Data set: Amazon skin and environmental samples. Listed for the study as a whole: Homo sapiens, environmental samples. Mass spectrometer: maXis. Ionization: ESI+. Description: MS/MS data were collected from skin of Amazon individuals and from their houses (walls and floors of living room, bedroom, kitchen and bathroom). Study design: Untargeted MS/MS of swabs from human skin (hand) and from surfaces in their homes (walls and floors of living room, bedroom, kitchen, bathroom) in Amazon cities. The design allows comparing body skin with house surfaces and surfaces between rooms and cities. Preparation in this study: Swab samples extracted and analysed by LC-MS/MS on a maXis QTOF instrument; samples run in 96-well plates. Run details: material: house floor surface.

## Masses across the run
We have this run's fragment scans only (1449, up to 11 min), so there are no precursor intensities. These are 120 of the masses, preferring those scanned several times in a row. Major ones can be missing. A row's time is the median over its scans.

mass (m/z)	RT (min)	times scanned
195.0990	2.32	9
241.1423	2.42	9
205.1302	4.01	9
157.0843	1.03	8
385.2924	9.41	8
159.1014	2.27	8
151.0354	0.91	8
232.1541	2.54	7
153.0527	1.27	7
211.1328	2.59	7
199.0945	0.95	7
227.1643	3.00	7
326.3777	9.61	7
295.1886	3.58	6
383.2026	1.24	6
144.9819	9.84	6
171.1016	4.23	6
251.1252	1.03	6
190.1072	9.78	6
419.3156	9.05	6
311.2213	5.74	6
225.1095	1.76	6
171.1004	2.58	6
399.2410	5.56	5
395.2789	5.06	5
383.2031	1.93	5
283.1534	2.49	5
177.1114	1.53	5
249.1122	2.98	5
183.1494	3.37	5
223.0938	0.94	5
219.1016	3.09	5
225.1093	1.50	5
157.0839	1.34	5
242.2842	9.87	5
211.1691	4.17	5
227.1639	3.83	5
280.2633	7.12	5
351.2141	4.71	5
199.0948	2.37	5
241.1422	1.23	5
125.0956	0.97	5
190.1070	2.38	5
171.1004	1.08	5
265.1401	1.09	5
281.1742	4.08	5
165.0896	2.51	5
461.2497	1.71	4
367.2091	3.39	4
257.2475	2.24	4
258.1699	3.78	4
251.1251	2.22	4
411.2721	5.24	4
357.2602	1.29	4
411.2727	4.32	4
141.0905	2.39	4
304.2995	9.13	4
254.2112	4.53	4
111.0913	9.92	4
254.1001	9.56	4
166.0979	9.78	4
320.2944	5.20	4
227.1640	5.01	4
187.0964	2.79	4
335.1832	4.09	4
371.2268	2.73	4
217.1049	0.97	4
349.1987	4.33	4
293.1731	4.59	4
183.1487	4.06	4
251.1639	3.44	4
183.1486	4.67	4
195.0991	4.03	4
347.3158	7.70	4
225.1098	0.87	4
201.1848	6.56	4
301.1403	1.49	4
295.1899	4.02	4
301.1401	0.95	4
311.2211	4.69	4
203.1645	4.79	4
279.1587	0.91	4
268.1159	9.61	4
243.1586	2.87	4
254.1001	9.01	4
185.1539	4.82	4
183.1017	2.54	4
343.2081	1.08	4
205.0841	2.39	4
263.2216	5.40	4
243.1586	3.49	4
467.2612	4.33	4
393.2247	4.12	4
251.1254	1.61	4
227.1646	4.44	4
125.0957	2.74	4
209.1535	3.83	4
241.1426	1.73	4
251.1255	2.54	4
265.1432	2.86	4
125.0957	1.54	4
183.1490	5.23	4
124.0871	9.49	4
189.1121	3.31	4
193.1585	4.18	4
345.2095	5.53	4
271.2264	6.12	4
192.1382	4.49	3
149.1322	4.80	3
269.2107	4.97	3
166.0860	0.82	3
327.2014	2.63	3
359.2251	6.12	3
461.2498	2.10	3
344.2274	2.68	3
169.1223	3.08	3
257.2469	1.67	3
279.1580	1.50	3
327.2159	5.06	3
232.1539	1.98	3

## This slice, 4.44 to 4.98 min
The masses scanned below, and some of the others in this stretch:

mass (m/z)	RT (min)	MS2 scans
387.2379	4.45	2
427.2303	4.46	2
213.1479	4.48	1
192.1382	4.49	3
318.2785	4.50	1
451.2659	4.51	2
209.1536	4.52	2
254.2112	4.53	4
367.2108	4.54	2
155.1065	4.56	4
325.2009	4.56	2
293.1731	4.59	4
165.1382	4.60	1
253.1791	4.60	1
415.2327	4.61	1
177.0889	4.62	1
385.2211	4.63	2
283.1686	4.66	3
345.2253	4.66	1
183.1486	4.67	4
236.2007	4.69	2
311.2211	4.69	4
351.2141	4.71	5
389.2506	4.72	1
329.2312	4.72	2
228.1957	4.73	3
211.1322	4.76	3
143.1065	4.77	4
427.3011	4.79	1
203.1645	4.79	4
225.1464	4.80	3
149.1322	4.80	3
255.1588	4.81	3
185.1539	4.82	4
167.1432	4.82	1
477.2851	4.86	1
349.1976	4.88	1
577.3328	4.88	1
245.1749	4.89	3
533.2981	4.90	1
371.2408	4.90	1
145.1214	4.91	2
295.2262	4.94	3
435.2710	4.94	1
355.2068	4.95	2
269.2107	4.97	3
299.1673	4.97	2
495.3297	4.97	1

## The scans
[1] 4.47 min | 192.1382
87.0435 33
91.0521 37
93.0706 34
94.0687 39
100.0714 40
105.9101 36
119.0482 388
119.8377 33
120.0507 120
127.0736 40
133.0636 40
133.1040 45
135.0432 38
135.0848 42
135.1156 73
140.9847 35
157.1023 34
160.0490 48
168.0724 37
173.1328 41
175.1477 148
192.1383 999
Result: Assigned ions: 119.0482 C8H7O+, 93.0706 C7H9+. The ion is C12H18NO+.

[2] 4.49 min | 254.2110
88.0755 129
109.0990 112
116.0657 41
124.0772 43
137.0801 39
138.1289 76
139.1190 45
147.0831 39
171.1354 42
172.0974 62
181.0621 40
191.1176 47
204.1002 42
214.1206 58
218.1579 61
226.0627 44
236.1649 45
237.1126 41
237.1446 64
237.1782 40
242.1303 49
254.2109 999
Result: The ion is C15H28NO2+. This scan alone may not settle the call.

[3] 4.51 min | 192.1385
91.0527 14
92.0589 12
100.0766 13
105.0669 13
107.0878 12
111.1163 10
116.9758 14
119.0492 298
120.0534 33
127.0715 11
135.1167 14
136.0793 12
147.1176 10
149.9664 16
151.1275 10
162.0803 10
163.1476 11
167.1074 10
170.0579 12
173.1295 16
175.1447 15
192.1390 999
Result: Fragment formulas: 135.1167 C10H15+, 119.0492 C8H7O+. The ion is C12H18NO+. Class: Benzene and substituted derivatives.

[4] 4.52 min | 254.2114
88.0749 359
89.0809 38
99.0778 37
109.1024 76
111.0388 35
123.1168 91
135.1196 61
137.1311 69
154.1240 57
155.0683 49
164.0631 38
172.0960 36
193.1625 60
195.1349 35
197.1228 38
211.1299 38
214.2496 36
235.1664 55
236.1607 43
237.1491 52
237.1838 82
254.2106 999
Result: Assigned product ions: 237.1838 C15H25O2+, 123.1168 C9H15+, 88.0749 C4H10NO+. The ion is C15H28NO2+.

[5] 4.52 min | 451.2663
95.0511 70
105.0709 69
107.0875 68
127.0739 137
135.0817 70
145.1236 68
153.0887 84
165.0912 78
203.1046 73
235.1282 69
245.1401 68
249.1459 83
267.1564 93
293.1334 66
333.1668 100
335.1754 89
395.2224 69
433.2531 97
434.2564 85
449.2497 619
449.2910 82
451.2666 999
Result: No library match. Formula: undetermined. Losses from the precursor: H2O to 433.2531. Low-mass fragments fit 105.0709 C8H9+.

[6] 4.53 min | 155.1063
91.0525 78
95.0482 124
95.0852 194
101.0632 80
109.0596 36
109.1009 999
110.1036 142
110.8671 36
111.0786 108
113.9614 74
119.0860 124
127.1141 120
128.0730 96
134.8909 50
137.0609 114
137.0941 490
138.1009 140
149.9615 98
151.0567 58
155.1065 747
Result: Likely formula C9H14O2 ([M+H]+, ion C9H15O2+). This scan alone may not settle the call.
Structure candidates for C9H14O2 [M+H]+, most likely first: 4-methyl-2-propan-2-yl-2,3-dihydropyran-6-one, CC1=CC(=O)OC(C(C)C)C1 34%; 2-nonen-4-olide, CCCCCC1C=CC(=O)O1 14%; 2-butan-2-yl-2,3-dihydropyran-6-one, CCC(C)C1CC=CC(=O)O1 3%; 2-butyl-3-methyl-2H-furan-5-one, CCCCC1OC(=O)C=C1C 3%; 2-(3-methylcyclohexen-1-yl)acetic acid, CC1C=C(CC(=O)O)CCC1 3%; something else 43%

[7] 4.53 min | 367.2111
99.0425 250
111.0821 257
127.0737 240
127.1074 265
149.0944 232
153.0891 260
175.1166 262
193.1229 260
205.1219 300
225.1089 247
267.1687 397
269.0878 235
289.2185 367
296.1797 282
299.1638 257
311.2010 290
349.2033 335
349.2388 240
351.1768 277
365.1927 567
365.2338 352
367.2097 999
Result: Best ion formula, uncertain: C20H31O6+. This scan alone may not settle the call. Much of the strong signal is not assigned to this ion.

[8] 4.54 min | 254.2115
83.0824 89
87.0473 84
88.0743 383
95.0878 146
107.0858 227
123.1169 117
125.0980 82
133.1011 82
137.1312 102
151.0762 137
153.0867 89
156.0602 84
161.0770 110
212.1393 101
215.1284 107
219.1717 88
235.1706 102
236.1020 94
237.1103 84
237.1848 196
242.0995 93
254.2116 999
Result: Assigned product ions: 237.1848 C15H25O2+, 123.1169 C9H15+, 107.0858 C8H11+. The ion is C15H28NO2+.

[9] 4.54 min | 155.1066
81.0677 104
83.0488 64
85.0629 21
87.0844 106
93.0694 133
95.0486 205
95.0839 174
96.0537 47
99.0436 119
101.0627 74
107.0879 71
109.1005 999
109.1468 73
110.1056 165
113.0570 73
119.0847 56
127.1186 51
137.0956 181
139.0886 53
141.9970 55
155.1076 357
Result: The ion is C9H15O2+. This scan alone may not settle the call.
Structure candidates for C9H14O2 [M+H]+, most likely first: CC1(C)CCC2CC(=O)OC21 4%; 5-pentyl-3H-furan-2-one, CCCCCC1=CCC(=O)O1 4%; 5-[(Z)-pent-2-enyl]oxolan-2-one, CCC=CCC1CCC(=O)O1 3%; something else 89%

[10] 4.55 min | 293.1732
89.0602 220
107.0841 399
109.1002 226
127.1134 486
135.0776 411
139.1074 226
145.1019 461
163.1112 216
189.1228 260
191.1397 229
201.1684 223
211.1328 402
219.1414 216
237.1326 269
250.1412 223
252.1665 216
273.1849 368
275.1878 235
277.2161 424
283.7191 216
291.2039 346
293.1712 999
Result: Assigned product ions: 211.1328 C12H19O3+, 191.1397 C11H20NaO+, 163.1112 C11H15O+, 145.1019 C11H13+, 135.0776 C7H12NaO+, 109.1002 C8H13+. Best ion formula, uncertain: C15H26NaO4+.

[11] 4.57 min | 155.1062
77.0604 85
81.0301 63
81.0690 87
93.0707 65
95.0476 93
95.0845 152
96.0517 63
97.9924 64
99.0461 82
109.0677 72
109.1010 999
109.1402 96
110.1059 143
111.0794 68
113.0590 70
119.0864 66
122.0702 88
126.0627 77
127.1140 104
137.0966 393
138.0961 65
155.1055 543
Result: Assigned ions: 137.0966 C9H13O+, 109.1010 C8H13+, 95.0845 C7H11+, 81.0690 C6H9+. Likely formula C9H14O2 ([M+H]+, ion C9H15O2+).
Structure candidates for C9H14O2 [M+H]+, most likely first: 2-nonen-4-olide, CCCCCC1C=CC(=O)O1 43%; 2-butan-2-yl-2,3-dihydropyran-6-one, CCC(C)C1CC=CC(=O)O1 5%; 2-butyl-3-methyl-2H-furan-5-one, CCCCC1OC(=O)C=C1C 3%; something else 49%

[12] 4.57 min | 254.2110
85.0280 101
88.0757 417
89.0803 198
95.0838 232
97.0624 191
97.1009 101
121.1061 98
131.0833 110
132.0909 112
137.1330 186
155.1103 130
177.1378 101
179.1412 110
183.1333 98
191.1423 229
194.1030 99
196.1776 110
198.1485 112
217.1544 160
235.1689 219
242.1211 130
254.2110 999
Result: Assigned product ions: 191.1423 C13H19O+, 88.0757 C4H10NO+. Best ion formula, uncertain: C15H28NO2+.

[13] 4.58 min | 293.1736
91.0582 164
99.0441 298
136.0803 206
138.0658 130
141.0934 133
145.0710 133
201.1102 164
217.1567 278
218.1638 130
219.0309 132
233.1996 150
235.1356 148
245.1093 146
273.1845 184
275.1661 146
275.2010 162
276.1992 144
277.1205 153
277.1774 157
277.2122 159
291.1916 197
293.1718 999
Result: Best ion formula, uncertain: C15H26NaO4+. This scan alone may not settle the call. Much of the strong signal is not assigned to this ion.

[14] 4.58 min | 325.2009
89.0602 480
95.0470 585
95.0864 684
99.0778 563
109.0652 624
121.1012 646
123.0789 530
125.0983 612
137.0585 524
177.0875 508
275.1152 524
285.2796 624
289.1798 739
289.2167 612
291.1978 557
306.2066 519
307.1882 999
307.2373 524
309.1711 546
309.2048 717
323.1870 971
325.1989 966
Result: Fragments: 289.1798 C18H25O3+, 95.0864 C7H11+. Best ion formula, uncertain: C18H29O5+.

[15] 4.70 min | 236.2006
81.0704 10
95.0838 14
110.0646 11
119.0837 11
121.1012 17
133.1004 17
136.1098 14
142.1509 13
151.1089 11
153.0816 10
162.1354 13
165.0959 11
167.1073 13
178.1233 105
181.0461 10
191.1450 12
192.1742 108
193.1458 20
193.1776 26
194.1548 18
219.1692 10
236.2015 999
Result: Peaks explained: 194.1548 C12H20NO+, 192.1742 C13H22N+, 178.1233 C11H16NO+, 133.1004 C10H13+. Likely formula C15H25NO ([M+H]+, ion C15H26NO+).

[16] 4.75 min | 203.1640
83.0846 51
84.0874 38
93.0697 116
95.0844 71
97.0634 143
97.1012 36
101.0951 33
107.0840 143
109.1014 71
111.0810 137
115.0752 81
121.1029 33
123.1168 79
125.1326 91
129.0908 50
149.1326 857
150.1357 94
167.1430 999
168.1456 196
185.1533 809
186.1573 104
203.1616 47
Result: Assigned ions: 167.1430 C11H19O+, 149.1326 C11H17+. Level 3: related to the [M+H]+ ion of 3-hydroxylauric acid, CCCCCCCCCC(O)CC(=O)O, with -CH2 (-14.0157 Da). Formula C11H22O3, [M+H]+. Probably one CH2 fewer (demethylated form or lower homolog); the site is not known. The formula is firmer than the structure.

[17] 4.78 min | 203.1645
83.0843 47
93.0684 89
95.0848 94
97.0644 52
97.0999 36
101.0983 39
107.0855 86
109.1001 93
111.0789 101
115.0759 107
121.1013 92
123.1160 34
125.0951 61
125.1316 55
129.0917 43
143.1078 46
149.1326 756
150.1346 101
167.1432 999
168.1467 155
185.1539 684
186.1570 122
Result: Fragments: 185.1539 C11H21O2+, 167.1432 C11H19O+, 149.1326 C11H17+. Level 3: related to the [M+H]+ ion of 3-hydroxylauric acid, CCCCCCCCCC(O)CC(=O)O, with -CH2 (-14.0157 Da). Ion C11H23O3+, neutral C11H22O3. Reads as one CH2 fewer (demethylated form or lower homolog). The formula is firmer than the structure.

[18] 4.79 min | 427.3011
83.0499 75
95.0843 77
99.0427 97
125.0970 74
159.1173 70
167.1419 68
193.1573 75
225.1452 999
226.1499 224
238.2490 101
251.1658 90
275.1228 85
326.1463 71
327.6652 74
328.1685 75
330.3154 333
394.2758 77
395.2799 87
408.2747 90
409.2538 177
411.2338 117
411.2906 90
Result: Comes out with scan 16, and the two masses fit one molecule, C11H22O3, as [M+H]+ there and [2M+Na]+ here. The ion is then C22H44NaO6+.

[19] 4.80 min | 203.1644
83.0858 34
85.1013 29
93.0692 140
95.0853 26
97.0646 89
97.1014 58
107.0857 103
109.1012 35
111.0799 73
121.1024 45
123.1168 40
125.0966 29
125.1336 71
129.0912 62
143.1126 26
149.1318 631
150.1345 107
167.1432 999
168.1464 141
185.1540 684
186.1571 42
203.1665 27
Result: Assigned product ions: 185.1540 C11H21O2+, 167.1432 C11H19O+. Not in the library, but it fragments like 3-hydroxylauric acid (CCCCCCCCCC(O)CC(=O)O) offset by -14.0157 = -CH2. So [M+H]+ of C11H22O3. Likely change: one CH2 fewer (demethylated form or lower homolog). The scaffold is a hypothesis.

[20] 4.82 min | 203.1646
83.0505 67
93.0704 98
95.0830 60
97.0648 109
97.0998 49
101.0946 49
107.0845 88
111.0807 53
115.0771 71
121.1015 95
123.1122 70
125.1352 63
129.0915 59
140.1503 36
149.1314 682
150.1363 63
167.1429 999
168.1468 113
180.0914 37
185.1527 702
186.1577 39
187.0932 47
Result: Peaks explained: 185.1527 C11H21O2+, 167.1429 C11H19O+, 149.1314 C11H17+. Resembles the [M+H]+ spectrum of delta-Undecalactone (CCCCCCC1CCCC(=O)O1, m/z 185.1536); the precursor differs by +H2O. Ion formula C11H23O3+. Treat the relationship as a lead only.

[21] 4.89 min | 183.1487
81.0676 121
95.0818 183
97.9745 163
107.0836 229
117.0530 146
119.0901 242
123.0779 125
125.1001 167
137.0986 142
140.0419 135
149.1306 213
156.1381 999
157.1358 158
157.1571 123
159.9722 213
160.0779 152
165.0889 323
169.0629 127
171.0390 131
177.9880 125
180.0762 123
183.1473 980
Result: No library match. Formula: undetermined. Losses from the precursor: HCN to 156.1381.

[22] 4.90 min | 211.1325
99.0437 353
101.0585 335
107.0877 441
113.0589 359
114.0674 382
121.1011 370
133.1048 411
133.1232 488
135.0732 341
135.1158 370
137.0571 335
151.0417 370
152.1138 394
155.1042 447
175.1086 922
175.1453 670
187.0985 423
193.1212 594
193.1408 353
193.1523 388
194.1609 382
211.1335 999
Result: Fragments: 193.1212 C12H17O2+, 135.1158 C10H15+, 121.1011 C9H13+, 113.0589 C6H9O2+. Best ion formula, uncertain: C12H19O3+. Much of the strong signal is not assigned to this ion.

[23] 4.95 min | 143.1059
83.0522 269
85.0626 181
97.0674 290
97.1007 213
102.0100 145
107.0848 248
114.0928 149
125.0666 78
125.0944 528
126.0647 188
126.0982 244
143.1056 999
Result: Best ion formula, uncertain: C8H15O2+. This scan alone may not settle the call.

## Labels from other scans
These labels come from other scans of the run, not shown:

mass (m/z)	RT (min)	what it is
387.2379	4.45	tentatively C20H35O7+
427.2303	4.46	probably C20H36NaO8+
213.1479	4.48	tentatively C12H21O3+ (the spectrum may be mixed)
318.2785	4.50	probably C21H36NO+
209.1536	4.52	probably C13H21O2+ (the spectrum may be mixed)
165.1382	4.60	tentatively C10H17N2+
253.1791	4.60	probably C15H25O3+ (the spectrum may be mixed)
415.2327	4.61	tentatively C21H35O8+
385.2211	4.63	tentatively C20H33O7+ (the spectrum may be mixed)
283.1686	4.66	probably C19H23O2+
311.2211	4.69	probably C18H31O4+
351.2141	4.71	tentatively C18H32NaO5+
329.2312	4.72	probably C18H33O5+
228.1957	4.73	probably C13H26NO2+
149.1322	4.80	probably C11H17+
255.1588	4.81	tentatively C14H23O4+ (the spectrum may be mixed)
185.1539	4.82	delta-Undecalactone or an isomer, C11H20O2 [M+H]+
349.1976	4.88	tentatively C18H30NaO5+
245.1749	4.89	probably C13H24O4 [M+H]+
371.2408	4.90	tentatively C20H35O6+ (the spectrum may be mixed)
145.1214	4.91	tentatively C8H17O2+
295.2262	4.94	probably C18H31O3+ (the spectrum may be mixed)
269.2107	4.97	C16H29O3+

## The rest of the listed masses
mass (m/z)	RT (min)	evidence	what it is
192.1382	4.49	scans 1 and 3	probably C12H18NO+
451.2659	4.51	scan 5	unknown
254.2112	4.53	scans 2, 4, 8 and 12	probably C15H28NO2+
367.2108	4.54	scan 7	tentatively C20H31O6+ (the spectrum may be mixed)
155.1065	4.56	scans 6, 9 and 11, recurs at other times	probably C9H14O2 [M+H]+ (perhaps background, or a peak's tail)
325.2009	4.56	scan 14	tentatively C18H29O5+
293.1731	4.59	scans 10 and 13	tentatively C15H26NaO4+
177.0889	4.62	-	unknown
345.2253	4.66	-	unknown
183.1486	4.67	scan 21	unknown
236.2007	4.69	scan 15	probably C15H25NO [M+H]+
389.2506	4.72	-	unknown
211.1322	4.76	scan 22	tentatively C12H19O3+ (the spectrum may be mixed)
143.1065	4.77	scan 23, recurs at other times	tentatively C8H15O2+ (perhaps background, or a peak's tail)
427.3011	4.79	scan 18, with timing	probably [2M+Na]+ of the molecule that gives 203.1645 (C11H22O3)
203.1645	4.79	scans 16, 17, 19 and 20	probably C11H22O3 [M+H]+
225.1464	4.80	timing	probably [M+Na]+ of the molecule that gives 203.1645 (C11H22O3)
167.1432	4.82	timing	probably [M+H-H2O]+ of the molecule that gives 185.1539 (delta-Undecalactone or an isomer)
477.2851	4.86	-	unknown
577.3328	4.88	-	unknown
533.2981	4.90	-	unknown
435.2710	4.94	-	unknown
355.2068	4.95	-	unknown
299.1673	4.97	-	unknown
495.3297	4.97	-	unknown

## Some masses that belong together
- At 4.79 min, 3 masses probably come from one molecule, C11H22O3: 203.1645 [M+H]+, 225.1464 [M+Na]+ and 427.3011 [2M+Na]+.
- At 4.82 min, 2 masses probably come from one molecule, delta-Undecalactone or an isomer (C11H20O2): 185.1539 [M+H]+ and 167.1432 [M+H-H2O]+.